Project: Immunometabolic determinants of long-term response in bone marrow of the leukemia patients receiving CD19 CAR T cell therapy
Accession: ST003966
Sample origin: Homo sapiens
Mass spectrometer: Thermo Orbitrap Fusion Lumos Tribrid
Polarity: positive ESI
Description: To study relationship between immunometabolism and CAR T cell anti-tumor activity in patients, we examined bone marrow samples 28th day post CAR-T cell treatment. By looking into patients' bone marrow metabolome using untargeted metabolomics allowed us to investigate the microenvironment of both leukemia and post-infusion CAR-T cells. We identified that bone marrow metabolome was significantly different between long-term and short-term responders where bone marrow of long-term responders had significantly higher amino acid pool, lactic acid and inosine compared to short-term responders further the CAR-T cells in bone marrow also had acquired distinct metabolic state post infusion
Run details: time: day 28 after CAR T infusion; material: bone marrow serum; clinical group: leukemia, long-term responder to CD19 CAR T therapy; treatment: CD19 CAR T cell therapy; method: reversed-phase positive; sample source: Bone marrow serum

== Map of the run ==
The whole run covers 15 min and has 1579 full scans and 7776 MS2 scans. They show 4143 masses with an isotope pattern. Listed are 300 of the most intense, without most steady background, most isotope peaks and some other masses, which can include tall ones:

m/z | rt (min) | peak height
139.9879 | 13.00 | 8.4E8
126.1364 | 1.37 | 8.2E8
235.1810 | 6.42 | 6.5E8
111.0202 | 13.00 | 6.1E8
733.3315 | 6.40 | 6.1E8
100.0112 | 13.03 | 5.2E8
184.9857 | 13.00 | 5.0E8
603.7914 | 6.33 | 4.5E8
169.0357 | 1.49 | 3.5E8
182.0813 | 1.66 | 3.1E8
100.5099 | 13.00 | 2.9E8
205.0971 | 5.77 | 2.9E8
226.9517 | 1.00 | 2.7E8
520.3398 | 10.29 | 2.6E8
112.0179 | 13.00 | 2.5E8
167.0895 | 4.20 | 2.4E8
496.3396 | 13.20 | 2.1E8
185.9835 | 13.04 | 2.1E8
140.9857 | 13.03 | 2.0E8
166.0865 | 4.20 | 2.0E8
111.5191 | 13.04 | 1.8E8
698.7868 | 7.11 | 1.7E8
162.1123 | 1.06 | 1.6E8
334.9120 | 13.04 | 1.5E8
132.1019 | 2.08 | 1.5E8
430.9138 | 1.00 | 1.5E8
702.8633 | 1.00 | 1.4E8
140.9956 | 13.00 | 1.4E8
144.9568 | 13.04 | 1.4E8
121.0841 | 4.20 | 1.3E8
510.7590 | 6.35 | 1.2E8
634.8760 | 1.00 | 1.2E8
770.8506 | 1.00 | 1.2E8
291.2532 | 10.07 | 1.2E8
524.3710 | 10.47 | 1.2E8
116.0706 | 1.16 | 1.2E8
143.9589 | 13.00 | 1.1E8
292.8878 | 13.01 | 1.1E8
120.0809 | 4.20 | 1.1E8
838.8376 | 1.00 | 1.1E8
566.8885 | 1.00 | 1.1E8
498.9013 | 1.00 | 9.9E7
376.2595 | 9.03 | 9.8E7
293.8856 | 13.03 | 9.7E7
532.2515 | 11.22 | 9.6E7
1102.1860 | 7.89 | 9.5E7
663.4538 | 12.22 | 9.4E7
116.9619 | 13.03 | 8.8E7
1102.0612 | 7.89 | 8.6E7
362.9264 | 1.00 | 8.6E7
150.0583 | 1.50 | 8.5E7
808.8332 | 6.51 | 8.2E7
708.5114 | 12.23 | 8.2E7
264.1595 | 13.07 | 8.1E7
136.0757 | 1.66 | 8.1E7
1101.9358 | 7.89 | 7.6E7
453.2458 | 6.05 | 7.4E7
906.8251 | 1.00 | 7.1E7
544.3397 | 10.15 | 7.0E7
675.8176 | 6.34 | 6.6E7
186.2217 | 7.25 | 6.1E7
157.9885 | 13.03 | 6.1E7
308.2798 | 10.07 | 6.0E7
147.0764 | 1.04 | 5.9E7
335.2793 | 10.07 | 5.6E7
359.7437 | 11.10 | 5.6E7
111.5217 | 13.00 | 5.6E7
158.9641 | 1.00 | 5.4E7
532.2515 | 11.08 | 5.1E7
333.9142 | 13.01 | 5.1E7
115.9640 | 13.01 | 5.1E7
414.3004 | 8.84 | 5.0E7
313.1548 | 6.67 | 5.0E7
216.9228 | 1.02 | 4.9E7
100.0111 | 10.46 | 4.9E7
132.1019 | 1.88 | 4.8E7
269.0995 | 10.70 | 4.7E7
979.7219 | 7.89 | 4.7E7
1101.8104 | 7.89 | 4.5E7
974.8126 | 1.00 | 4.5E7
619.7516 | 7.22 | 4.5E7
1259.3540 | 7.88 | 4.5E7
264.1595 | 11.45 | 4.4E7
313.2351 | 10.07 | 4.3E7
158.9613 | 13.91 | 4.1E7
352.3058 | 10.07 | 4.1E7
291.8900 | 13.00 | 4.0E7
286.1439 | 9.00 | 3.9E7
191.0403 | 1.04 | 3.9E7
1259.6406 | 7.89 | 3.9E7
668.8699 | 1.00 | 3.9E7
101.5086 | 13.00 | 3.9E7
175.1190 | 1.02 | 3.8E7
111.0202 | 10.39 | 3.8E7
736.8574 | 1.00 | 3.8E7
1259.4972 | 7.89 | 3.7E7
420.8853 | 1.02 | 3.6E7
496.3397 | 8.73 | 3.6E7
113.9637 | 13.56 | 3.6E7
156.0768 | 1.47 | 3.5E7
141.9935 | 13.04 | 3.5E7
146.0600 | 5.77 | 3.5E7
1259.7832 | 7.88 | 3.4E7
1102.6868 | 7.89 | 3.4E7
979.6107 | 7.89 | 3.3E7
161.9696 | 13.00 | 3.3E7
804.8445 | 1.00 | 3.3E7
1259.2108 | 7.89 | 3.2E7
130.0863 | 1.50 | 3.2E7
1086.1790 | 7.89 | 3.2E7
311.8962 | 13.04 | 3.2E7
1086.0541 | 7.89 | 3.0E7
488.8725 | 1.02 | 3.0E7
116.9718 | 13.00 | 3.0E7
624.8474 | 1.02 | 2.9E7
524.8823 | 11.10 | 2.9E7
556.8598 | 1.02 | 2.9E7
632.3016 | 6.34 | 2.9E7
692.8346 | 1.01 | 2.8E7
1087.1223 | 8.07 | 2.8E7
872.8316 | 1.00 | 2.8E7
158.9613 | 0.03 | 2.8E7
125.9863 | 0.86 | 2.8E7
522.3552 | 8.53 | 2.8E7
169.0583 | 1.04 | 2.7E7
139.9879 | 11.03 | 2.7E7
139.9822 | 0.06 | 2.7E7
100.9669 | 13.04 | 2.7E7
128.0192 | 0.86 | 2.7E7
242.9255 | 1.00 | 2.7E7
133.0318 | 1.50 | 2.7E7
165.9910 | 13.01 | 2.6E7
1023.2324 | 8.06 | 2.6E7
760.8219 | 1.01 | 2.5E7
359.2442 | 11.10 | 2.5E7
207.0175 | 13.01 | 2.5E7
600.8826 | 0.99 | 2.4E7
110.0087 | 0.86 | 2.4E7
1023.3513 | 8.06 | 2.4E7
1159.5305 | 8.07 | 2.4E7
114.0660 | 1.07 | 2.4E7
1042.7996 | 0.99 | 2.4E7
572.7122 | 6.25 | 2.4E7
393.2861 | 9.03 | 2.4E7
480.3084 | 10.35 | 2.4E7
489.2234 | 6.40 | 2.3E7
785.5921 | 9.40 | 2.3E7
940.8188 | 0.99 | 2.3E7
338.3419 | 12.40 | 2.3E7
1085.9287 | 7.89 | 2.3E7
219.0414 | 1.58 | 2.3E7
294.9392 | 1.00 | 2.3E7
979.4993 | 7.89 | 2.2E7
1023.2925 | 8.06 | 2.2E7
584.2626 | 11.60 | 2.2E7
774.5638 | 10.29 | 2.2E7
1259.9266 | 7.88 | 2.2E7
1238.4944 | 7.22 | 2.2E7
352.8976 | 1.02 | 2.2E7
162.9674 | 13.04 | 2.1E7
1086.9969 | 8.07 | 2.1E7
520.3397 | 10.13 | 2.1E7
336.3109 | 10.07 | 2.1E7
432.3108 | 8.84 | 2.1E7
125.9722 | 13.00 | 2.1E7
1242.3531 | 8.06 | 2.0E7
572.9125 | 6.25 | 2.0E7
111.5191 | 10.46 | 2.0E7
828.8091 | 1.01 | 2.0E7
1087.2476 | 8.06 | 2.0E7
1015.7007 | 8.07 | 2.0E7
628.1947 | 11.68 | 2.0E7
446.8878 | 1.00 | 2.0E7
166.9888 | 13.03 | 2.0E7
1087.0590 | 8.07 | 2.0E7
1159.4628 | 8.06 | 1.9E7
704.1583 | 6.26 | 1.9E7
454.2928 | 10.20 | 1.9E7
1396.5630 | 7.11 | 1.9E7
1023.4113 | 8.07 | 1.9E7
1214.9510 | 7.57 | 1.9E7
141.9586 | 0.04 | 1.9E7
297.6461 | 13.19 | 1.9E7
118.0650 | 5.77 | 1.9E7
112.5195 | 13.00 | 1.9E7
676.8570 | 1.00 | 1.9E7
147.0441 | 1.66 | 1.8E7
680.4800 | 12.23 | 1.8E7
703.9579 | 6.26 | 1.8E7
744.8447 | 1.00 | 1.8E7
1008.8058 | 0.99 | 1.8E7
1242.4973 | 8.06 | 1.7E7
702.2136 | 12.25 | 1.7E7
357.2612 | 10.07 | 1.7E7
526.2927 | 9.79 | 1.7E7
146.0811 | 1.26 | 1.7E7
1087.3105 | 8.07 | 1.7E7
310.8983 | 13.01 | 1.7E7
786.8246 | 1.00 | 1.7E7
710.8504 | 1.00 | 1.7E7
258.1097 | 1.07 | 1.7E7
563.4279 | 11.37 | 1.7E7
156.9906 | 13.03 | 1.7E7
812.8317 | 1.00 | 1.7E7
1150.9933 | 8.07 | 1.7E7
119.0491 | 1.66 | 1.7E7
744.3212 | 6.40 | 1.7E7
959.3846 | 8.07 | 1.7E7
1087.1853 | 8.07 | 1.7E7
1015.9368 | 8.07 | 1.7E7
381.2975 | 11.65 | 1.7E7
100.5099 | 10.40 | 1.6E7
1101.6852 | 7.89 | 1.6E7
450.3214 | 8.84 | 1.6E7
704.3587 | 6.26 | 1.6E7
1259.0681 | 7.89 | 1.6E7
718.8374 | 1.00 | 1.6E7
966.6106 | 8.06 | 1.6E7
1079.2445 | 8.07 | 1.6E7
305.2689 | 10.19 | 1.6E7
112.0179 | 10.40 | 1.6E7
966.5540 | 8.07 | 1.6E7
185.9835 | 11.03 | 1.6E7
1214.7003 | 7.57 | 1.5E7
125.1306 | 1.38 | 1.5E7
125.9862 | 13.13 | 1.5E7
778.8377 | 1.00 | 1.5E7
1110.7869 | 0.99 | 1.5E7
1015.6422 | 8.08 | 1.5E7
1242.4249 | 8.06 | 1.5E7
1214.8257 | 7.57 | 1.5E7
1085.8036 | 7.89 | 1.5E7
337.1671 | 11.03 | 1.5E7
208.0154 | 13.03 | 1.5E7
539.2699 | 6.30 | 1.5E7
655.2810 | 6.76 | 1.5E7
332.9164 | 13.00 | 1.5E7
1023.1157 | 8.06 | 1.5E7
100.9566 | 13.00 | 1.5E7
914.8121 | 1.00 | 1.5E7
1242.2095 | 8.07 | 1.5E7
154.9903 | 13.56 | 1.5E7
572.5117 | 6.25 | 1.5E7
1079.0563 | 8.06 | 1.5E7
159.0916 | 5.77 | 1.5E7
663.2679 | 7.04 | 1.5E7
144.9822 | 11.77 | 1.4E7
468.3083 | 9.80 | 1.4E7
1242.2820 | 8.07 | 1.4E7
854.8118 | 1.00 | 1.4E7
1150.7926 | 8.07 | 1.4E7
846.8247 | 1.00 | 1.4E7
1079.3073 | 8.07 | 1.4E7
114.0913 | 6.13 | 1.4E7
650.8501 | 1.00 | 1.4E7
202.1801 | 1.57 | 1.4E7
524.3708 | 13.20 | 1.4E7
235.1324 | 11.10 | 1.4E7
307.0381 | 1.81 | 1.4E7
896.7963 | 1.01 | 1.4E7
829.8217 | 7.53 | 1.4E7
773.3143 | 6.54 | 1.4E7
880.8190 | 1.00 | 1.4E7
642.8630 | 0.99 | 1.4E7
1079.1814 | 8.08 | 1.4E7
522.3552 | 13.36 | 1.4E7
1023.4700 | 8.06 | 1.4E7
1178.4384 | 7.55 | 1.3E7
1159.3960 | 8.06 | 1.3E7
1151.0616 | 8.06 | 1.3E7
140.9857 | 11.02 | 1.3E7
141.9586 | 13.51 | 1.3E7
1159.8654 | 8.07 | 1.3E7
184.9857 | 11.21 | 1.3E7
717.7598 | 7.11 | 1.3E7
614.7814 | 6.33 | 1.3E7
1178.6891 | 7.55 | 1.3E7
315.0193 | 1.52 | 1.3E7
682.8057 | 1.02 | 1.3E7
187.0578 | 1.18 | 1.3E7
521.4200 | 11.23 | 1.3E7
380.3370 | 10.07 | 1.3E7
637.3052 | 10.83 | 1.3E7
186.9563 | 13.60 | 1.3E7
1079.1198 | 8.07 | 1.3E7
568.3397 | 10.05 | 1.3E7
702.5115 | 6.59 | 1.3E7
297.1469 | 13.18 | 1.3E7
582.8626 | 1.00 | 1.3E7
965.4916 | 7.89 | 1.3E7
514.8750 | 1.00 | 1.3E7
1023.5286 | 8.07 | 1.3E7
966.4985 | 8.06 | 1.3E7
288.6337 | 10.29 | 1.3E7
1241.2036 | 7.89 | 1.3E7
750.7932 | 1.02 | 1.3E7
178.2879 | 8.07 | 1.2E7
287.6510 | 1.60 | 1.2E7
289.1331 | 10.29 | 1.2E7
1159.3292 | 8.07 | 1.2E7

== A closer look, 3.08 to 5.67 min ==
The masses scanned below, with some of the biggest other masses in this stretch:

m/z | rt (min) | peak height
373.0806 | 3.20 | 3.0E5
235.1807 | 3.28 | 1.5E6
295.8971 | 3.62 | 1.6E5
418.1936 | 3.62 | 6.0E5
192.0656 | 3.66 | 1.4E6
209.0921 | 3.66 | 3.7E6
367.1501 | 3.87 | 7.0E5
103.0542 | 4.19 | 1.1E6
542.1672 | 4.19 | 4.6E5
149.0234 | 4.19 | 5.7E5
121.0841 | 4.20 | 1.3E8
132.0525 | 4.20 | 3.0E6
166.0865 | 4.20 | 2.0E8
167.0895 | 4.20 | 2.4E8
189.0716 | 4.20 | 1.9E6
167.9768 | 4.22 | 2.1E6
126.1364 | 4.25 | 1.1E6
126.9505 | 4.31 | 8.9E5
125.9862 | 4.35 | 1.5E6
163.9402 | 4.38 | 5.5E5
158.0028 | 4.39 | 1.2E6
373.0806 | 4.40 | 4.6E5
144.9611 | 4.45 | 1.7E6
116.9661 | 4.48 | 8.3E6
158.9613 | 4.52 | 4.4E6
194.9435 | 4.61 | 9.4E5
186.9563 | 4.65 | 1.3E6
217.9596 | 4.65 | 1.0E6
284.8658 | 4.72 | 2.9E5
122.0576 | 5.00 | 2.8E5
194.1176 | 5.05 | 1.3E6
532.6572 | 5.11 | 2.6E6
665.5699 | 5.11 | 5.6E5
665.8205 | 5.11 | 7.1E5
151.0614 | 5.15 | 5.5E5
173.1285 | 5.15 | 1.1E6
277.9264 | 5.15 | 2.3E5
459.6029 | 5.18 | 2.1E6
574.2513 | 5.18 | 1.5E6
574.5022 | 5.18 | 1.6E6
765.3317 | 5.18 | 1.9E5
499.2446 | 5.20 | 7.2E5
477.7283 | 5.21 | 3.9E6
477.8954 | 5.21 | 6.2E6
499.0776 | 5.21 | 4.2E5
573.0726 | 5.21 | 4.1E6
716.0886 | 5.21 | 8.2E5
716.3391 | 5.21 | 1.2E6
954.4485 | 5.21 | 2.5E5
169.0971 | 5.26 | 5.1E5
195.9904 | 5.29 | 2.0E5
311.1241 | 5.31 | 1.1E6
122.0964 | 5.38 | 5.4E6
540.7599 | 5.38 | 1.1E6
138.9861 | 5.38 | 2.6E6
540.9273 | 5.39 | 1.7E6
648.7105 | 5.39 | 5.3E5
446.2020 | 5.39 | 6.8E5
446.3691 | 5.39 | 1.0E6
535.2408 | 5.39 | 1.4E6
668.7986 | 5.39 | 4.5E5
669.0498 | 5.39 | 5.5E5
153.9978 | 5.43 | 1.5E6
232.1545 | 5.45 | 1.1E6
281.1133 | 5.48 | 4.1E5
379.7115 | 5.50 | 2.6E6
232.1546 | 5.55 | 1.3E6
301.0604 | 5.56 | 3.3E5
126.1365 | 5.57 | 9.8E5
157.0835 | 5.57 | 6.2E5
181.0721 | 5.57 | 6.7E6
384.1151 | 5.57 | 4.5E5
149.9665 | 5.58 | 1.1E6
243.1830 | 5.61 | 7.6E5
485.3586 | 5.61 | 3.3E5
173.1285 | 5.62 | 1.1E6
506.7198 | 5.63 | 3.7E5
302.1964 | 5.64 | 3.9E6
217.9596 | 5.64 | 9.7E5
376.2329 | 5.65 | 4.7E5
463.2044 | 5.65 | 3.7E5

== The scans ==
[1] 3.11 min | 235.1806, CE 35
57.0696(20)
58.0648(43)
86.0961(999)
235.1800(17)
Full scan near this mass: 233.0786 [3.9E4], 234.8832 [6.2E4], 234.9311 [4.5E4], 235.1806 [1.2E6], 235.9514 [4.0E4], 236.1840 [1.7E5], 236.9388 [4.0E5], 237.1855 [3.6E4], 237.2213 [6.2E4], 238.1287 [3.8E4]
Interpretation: C14H23N2O+; most likely C14H22N2O as [M+H]+. No structure assigned.
Peak assignments: 58.0648 = C3H8N+; 86.0961 = C5H12N+; 235.1800 = C14H23N2O+ precursor

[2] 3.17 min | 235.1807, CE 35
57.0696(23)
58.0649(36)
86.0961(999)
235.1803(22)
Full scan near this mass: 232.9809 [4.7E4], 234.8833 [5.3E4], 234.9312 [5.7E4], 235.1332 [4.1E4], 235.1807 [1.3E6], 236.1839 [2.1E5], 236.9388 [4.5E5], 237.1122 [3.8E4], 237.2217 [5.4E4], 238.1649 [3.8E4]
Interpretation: C14H23N2O+; most likely C14H22N2O as [M+H]+. No structure assigned.
Peak assignments: 86.0961 = C5H12N+; 235.1803 = C14H23N2O+ precursor

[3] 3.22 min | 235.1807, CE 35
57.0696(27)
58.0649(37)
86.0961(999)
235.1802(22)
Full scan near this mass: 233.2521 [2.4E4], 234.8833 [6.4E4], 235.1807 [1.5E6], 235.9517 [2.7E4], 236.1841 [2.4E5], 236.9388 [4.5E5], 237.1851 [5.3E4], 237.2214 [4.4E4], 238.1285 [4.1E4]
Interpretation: C14H23N2O+; most likely C14H22N2O as [M+H]+. No structure assigned.
Peak assignments: 86.0961 = C5H12N+; 235.1802 = C14H23N2O+ precursor

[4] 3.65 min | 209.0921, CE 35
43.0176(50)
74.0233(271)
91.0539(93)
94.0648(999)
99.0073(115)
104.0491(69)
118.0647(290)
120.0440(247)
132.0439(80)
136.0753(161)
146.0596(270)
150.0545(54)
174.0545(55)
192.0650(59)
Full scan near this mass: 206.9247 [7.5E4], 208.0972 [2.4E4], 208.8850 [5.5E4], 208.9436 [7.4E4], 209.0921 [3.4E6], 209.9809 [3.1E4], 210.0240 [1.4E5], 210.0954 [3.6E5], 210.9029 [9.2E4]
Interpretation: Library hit: Kynurenine; C10H12N2O3; [M+H]+; Nc1ccccc1C(=O)CC(N)C(=O)O.
Peak assignments: 43.0176 = C2H3O+; 74.0233 = C2H4NO2+; 91.0539 = C7H7+; 94.0648 = C6H8N+; 99.0073 = C4H3O3+; 104.0491 = C7H6N+; 118.0647 = C8H8N+; 120.0440 = C7H6NO+; 132.0439 = C8H6NO+; 136.0753 = C8H10NO+; 146.0596 = C9H8NO+; 150.0545 = C8H8NO2+; 174.0545 = C10H8NO2+; 192.0650 = C10H10NO3+

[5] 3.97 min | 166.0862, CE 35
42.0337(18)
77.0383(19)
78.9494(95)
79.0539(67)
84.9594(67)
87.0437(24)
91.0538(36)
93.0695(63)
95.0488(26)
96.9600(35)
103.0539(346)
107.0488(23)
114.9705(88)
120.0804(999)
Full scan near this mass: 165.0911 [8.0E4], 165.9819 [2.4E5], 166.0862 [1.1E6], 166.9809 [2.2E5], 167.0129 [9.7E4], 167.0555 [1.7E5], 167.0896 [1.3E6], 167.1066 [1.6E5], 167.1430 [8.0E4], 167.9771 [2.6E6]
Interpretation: Phenylalanine, C9H11NO2, [M+H]+, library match (level 2). SMILES NC(Cc1ccccc1)C(=O)O.
Peak assignments: 79.0539 = C6H7+; 91.0538 = C7H7+ benzyl/tropylium; 93.0695 = C7H9+; 95.0488 = C6H7O+; 103.0539 = C8H7+; 107.0488 = C7H7O+; 120.0804 = C8H10N+ phenylalanine immonium

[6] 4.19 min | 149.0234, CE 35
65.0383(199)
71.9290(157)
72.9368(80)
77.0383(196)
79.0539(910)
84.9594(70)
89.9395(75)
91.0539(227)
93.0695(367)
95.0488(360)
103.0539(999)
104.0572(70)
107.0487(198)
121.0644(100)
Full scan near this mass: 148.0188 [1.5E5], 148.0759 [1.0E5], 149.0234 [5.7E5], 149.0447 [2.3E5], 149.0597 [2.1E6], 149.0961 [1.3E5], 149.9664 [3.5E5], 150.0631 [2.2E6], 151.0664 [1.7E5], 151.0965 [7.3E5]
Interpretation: Best ion formula, uncertain: C8H5O3+. Much of the strong signal is not assigned to this ion. The spectrum may be mixed.

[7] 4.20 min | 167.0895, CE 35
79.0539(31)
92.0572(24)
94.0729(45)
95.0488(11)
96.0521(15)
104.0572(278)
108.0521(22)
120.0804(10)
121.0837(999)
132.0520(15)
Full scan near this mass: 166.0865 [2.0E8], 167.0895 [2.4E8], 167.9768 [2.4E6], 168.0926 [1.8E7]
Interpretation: Ion formula C9H12NO2+; adduct and structure open. What was isolated is the M+1 isotope of that ion.

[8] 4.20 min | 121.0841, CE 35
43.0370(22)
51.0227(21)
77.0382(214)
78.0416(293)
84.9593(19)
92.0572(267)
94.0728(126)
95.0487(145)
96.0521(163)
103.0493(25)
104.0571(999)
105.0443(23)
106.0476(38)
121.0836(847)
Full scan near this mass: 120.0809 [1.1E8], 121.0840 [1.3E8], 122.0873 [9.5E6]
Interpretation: Ion formula C8H10N+; adduct and structure open. What was isolated is the M+1 isotope of that ion.

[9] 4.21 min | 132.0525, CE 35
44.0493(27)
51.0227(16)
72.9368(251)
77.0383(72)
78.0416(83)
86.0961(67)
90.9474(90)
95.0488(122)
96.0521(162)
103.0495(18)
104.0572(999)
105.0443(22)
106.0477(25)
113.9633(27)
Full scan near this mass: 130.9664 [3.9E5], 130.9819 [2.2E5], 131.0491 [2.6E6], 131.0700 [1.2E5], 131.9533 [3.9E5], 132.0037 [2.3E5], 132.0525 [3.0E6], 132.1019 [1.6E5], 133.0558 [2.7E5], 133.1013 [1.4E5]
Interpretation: Ion formula C9H7O+; adduct and structure open. What was isolated is the M+1 isotope of that ion.

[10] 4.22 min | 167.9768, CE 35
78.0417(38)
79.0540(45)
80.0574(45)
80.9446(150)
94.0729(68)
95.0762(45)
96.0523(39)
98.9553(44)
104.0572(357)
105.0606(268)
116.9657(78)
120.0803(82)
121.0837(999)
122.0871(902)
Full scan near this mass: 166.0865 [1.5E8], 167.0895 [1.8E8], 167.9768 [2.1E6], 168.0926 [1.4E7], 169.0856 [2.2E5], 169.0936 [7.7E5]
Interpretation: Likely inorganic or metal-containing ion. This scan alone may not settle the call. The spectrum may be mixed.

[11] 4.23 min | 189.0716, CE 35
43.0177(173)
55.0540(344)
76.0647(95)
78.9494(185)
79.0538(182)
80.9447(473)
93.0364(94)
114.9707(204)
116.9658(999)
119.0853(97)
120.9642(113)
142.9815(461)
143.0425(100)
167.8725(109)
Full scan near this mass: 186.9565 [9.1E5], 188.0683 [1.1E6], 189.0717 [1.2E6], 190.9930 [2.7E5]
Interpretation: Likely inorganic or metal-containing ion.

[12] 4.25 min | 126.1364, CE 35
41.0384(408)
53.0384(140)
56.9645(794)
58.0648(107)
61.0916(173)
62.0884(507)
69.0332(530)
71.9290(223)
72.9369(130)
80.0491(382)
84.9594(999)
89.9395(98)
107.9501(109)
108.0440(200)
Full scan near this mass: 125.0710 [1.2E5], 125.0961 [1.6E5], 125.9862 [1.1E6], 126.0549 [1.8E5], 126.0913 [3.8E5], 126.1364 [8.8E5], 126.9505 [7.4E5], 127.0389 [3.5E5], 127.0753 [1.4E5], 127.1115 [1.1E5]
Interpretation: No confident formula. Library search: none. The spectrum may be mixed.

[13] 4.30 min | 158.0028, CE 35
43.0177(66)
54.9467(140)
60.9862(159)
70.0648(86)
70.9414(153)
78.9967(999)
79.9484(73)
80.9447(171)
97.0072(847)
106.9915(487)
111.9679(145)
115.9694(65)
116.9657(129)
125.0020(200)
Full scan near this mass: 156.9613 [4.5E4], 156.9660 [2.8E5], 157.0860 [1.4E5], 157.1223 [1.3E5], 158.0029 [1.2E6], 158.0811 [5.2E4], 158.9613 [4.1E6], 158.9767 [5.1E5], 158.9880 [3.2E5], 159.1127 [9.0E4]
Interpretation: Fragments with one fitting formula: 43.0177 C2H3O+. No confident formula. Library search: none.

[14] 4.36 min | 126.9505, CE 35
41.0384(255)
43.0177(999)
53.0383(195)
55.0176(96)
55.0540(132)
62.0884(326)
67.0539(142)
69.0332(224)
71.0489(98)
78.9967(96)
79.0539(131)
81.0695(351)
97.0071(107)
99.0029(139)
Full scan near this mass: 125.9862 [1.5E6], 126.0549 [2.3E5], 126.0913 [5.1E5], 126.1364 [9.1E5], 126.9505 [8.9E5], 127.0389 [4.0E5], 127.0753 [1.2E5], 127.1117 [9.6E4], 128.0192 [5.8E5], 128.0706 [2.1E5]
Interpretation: No confident formula. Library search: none.

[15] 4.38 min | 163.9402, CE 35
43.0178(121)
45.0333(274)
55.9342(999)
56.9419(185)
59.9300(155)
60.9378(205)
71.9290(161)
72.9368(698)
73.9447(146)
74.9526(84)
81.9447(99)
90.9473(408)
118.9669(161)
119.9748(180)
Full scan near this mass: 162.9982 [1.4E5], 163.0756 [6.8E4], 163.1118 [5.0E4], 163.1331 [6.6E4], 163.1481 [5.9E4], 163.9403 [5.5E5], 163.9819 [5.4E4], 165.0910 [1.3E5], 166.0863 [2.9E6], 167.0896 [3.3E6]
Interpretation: Likely inorganic or metal-containing ion.

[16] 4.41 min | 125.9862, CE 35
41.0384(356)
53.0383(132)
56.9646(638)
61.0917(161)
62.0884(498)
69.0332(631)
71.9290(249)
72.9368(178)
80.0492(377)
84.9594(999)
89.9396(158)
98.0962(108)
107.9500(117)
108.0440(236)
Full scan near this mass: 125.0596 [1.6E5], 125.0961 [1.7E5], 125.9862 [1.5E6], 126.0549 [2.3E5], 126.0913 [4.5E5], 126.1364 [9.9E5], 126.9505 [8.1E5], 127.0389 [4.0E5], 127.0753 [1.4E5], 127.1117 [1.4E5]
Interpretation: Reads as calcium adduct ion (CaC3H4NO2+). The spectrum may be mixed.

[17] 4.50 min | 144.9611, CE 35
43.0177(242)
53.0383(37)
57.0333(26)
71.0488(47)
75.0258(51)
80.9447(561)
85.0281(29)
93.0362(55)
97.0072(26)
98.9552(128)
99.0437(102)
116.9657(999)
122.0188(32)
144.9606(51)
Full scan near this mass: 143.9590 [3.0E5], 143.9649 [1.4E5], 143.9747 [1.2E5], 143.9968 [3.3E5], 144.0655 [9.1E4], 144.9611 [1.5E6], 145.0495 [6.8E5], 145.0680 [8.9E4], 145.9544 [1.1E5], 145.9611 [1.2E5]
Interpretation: Mass differences fit CO to 116.9657, CH2O2 to 98.9552, CH2O2 + H2O to 80.9447. No confident formula. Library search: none.

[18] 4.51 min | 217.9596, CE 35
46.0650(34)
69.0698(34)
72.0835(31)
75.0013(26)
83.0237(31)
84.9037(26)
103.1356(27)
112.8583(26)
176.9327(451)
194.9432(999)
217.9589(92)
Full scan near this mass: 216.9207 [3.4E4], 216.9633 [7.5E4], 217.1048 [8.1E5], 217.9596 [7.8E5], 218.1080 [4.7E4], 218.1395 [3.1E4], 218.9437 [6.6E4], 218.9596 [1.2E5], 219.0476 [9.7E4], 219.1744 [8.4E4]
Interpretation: Reads as salt cluster ion (C4H7NO3NaK2+).

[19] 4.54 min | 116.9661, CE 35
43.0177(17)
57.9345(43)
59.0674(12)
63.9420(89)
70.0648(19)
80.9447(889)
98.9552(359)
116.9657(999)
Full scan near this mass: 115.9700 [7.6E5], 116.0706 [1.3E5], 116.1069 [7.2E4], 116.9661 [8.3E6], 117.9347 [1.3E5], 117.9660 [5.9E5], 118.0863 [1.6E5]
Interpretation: Likely inorganic or metal-containing ion.

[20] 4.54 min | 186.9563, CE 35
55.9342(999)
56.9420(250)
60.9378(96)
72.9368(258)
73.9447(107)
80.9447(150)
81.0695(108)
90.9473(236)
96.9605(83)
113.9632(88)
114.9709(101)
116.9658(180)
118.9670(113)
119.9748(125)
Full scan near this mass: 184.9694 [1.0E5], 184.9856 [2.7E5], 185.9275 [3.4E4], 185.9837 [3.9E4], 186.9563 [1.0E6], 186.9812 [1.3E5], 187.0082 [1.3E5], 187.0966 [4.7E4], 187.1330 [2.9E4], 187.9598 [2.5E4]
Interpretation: Likely inorganic or metal-containing ion.

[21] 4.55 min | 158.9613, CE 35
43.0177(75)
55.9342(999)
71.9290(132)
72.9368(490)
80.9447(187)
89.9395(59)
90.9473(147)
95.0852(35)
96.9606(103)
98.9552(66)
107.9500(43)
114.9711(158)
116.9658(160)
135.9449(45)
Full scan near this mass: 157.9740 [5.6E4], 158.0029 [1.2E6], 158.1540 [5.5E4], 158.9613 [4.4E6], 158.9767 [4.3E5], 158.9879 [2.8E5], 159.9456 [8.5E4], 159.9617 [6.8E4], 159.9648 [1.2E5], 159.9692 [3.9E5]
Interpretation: Likely salt cluster ion.

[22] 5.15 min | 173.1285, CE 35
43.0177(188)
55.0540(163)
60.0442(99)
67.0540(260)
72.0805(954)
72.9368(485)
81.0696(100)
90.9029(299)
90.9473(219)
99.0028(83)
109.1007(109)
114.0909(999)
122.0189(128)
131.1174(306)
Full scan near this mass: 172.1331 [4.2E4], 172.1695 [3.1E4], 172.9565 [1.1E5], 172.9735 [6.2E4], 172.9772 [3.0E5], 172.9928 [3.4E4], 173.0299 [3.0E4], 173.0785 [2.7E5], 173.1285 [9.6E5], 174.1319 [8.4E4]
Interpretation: C8H17N2O2+; most likely C8H16N2O2 as [M+H]+. No structure assigned. Likely class: Carboxylic acids and derivatives.
Structure candidates for C8H16N2O2 [M+H]+, most likely first: N-(4-acetamidobutyl)acetamide, CC(=O)NCCCCNC(C)=O (0.27); none of these (0.73)
Peak assignments: 43.0177 = C2H3O+; 55.0540 = C4H7+; 60.0442 = C2H6NO+; 67.0540 = C5H7+; 72.0805 = C4H10N+; 81.0696 = C6H9+; 114.0909 = C6H12NO+; 131.1174 = C6H15N2O+

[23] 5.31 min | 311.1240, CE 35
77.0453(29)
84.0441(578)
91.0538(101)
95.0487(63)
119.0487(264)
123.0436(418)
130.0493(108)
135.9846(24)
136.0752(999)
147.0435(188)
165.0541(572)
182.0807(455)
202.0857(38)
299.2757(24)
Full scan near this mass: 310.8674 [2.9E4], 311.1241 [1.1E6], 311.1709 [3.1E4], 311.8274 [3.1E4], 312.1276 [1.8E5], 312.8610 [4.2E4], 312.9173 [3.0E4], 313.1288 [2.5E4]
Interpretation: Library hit: Glutamyltyrosine; C14H18N2O6; [M+H]+; NC(CCC(=O)NC(Cc1ccc(O)cc1)C(=O)O)C(=O)O.
Peak assignments: 84.0441 = C4H6NO+; 91.0538 = C7H7+ benzyl/tropylium; 95.0487 = C6H7O+; 119.0487 = C8H7O+; 123.0436 = C7H7O2+; 130.0493 = C5H8NO3+; 136.0752 = C8H10NO+ tyrosine immonium; 147.0435 = C9H7O2+; 165.0541 = C9H9O3+; 182.0807 = C9H12NO3+; 202.0857 = C12H12NO2+

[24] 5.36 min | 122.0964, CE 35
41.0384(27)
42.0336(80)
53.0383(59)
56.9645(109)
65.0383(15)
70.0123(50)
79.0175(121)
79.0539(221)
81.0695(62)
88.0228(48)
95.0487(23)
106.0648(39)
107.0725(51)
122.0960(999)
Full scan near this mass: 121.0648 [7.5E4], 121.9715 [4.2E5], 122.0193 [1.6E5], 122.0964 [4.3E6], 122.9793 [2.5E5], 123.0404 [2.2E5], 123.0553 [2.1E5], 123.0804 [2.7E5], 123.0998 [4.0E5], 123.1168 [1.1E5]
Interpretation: Tentatively 2,4,6-Trimethylpyridine, Cc1cc(C)nc(C)c1 or a related isomer (C8H11N, [M+H]+). Likely class: Pyridines and derivatives.
Structure candidates for C8H11N [M+H]+, most likely first: 2,4,6-Trimethylpyridine, Cc1cc(C)nc(C)c1 (0.45); 2,3,6-trimethylpyridine, Cc1ccc(C)c(C)n1 (0.05); none of these (0.50)
Peak assignments: 41.0384 = C3H5+; 42.0336 = C2H4N+; 53.0383 = C4H5+; 65.0383 = C5H5+; 79.0539 = C6H7+; 81.0695 = C6H9+; 106.0648 = C7H8N+; 107.0725 = C7H9N+•; 122.0960 = C8H12N+ precursor

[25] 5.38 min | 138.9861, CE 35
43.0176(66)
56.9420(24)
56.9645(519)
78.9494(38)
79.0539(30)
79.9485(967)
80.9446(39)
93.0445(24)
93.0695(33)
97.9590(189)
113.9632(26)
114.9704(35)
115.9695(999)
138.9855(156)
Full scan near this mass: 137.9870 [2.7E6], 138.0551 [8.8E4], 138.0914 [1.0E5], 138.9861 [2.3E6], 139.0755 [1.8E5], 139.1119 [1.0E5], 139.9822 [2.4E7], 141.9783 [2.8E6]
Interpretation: Likely inorganic or metal-containing ion.

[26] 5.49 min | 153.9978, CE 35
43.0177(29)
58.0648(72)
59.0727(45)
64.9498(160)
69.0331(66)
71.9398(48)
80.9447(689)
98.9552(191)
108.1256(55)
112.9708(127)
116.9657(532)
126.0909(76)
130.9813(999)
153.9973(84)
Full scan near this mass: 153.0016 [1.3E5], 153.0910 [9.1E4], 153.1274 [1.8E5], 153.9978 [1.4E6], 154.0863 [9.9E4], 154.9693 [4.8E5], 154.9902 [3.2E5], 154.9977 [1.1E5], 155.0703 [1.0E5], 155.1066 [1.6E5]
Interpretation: Likely inorganic or metal-containing ion.

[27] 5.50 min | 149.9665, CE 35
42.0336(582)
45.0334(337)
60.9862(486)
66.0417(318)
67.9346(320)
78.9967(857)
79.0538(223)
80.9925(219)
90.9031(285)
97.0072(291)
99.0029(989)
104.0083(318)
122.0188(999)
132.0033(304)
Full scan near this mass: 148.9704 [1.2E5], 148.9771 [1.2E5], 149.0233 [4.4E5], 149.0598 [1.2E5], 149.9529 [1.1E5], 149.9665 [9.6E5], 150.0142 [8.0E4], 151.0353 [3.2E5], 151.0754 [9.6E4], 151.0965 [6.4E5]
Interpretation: No confident formula. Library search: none.

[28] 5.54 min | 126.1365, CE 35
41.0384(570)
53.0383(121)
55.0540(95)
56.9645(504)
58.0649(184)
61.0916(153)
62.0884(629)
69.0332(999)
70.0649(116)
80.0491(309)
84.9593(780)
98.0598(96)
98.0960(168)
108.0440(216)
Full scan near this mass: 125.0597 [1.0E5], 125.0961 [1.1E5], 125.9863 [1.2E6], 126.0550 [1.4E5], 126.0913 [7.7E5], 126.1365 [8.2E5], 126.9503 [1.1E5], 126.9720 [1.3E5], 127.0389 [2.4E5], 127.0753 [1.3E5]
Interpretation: No confident formula. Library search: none. The spectrum may be mixed.

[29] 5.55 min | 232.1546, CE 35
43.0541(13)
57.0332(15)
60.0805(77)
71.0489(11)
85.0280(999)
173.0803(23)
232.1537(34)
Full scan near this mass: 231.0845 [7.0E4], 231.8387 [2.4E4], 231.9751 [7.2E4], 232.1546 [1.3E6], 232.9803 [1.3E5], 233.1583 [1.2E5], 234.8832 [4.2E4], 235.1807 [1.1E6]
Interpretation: Ion formula C11H22NO4+; adduct and structure open.
Peak assignments: 60.0805 = C3H10N+; 85.0280 = C4H5O2+; 232.1537 = C11H22NO4+ precursor

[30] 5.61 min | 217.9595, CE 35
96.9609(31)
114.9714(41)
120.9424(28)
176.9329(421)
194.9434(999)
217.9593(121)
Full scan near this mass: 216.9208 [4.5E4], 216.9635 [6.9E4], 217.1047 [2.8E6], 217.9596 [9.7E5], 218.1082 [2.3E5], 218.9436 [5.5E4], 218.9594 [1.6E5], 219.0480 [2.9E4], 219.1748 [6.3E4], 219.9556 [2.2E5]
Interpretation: Likely inorganic or metal-containing ion.

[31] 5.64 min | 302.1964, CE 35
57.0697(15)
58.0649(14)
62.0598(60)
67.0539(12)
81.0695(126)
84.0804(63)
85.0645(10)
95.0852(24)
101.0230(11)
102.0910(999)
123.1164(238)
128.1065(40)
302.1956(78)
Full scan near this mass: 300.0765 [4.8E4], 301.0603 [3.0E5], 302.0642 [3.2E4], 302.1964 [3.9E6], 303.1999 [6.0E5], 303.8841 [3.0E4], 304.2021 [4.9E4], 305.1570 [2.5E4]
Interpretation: Tentatively CC1(C)CC(OC(=O)CCC(=O)O)CC(C)(C)N1CCO (C15H27NO5, [M+H]+).
Structure candidates for C15H27NO5 [M+H]+, most likely first: CC1(C)CC(OC(=O)CCC(=O)O)CC(C)(C)N1CCO (0.65); CC1(C)CC(O)CC(C)(C)N1CCOC(=O)CCC(=O)O (0.05); CCON1C(C)(C)CC(OC(=O)CCC(=O)O)CC1(C)C (0.04); CC(O)N1C(C)(C)CC(OC(=O)CCC(=O)O)CC1(C)C (0.03); none of these (0.23)
Peak assignments: 62.0598 = C2H8NO+; 81.0695 = C6H9+; 84.0804 = C5H10N+; 102.0910 = C5H12NO+; 123.1164 = C9H15+; 302.1956 = C15H28NO5+ precursor

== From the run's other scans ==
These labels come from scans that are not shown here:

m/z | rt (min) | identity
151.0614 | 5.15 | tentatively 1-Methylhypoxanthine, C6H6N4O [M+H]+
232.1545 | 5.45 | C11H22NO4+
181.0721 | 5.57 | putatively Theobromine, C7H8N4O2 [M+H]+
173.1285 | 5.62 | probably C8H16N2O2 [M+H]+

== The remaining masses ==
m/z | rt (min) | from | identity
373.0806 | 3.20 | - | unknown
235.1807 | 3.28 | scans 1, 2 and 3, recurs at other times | probably C14H22N2O [M+H]+ (perhaps background, or a peak's tail)
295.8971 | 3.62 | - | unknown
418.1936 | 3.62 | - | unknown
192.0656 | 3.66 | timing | probably [M+H-NH3]+ of the molecule that gives 209.0921 (putatively Kynurenine)
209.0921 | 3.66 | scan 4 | putatively Kynurenine, C10H12N2O3 [M+H]+
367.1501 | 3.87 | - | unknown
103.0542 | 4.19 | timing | probably an in-source fragment of the molecule that gives 166.0865 (putatively Phenylalanine)
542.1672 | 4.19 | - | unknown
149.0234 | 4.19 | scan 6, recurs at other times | tentatively C8H5O3+ (the spectrum may be mixed) (perhaps background, or a peak's tail)
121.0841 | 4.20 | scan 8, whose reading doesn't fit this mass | unknown
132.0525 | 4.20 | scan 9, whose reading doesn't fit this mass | unknown
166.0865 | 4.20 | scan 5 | putatively Phenylalanine, C9H11NO2 [M+H]+
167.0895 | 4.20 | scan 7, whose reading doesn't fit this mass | unknown
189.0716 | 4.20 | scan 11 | probably an inorganic or metal-containing ion
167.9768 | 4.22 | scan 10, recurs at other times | probably an inorganic or metal-containing ion (perhaps background, or a peak's tail)
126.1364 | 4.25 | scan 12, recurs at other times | unknown (perhaps background, or a peak's tail)
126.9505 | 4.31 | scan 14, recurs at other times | unknown (perhaps background, or a peak's tail)
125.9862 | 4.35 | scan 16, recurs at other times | probably a calcium adduct ion (perhaps background, or a peak's tail)
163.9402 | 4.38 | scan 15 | probably an inorganic or metal-containing ion
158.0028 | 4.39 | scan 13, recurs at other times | unknown (perhaps background, or a peak's tail)
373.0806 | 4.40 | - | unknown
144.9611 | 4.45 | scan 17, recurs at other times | unknown (perhaps background, or a peak's tail)
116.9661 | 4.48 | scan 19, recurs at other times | probably an inorganic or metal-containing ion (perhaps background, or a peak's tail)
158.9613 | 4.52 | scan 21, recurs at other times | probably a salt cluster ion (perhaps background, or a peak's tail)
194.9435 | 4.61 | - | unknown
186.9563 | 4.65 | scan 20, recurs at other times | probably an inorganic or metal-containing ion (perhaps background, or a peak's tail)
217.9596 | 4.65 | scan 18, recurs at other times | probably a salt cluster ion (perhaps background, or a peak's tail)
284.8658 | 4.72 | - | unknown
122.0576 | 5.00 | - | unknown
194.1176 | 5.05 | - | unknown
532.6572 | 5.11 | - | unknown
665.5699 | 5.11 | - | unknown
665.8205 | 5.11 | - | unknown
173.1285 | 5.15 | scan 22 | probably C8H16N2O2 [M+H]+
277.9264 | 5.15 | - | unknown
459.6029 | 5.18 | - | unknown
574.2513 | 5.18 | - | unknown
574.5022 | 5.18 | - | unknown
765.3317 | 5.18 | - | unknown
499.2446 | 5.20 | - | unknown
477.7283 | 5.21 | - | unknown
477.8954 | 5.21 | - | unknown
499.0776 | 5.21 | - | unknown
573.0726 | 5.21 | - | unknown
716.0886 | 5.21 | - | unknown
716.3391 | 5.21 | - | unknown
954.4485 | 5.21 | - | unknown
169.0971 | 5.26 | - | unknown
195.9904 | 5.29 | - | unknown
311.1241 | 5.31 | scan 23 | putatively Glutamyltyrosine, C14H18N2O6 [M+H]+
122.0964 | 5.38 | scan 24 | tentatively 2,4,6-Trimethylpyridine or an isomer, C8H11N [M+H]+, usually a lab contaminant
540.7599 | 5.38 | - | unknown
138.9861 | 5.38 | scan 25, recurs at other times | probably an inorganic or metal-containing ion (perhaps background, or a peak's tail)
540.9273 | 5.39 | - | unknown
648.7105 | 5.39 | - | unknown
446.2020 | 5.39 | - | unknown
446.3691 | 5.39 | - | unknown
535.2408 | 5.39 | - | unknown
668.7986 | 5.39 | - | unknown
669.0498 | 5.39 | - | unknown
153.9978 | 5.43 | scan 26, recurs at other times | probably an inorganic or metal-containing ion (perhaps background, or a peak's tail)
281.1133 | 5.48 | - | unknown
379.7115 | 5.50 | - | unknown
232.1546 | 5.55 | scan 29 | C11H22NO4+
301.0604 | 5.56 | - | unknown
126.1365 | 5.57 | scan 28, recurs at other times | unknown (perhaps background, or a peak's tail)
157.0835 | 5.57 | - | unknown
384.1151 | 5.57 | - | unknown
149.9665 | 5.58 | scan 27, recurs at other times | unknown (perhaps background, or a peak's tail)
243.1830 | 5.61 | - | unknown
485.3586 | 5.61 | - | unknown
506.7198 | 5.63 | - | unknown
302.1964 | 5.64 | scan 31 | tentatively CC1(C)CC(OC(=O)CCC(=O)O)CC(C)(C)N1CCO, C15H27NO5 [M+H]+, usually a lab contaminant
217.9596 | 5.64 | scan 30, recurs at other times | probably an inorganic or metal-containing ion (perhaps background, or a peak's tail)
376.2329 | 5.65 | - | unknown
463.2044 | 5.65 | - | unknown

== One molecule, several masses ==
- At 3.66 min, 2 masses probably come from one molecule, putatively Kynurenine (C10H12N2O3): 209.0921 [M+H]+ and 192.0656 [M+H-NH3]+.
- At 4.20 min, 2 masses probably come from one molecule, putatively Phenylalanine (C9H11NO2): 166.0865 [M+H]+ and 103.0542 fragment.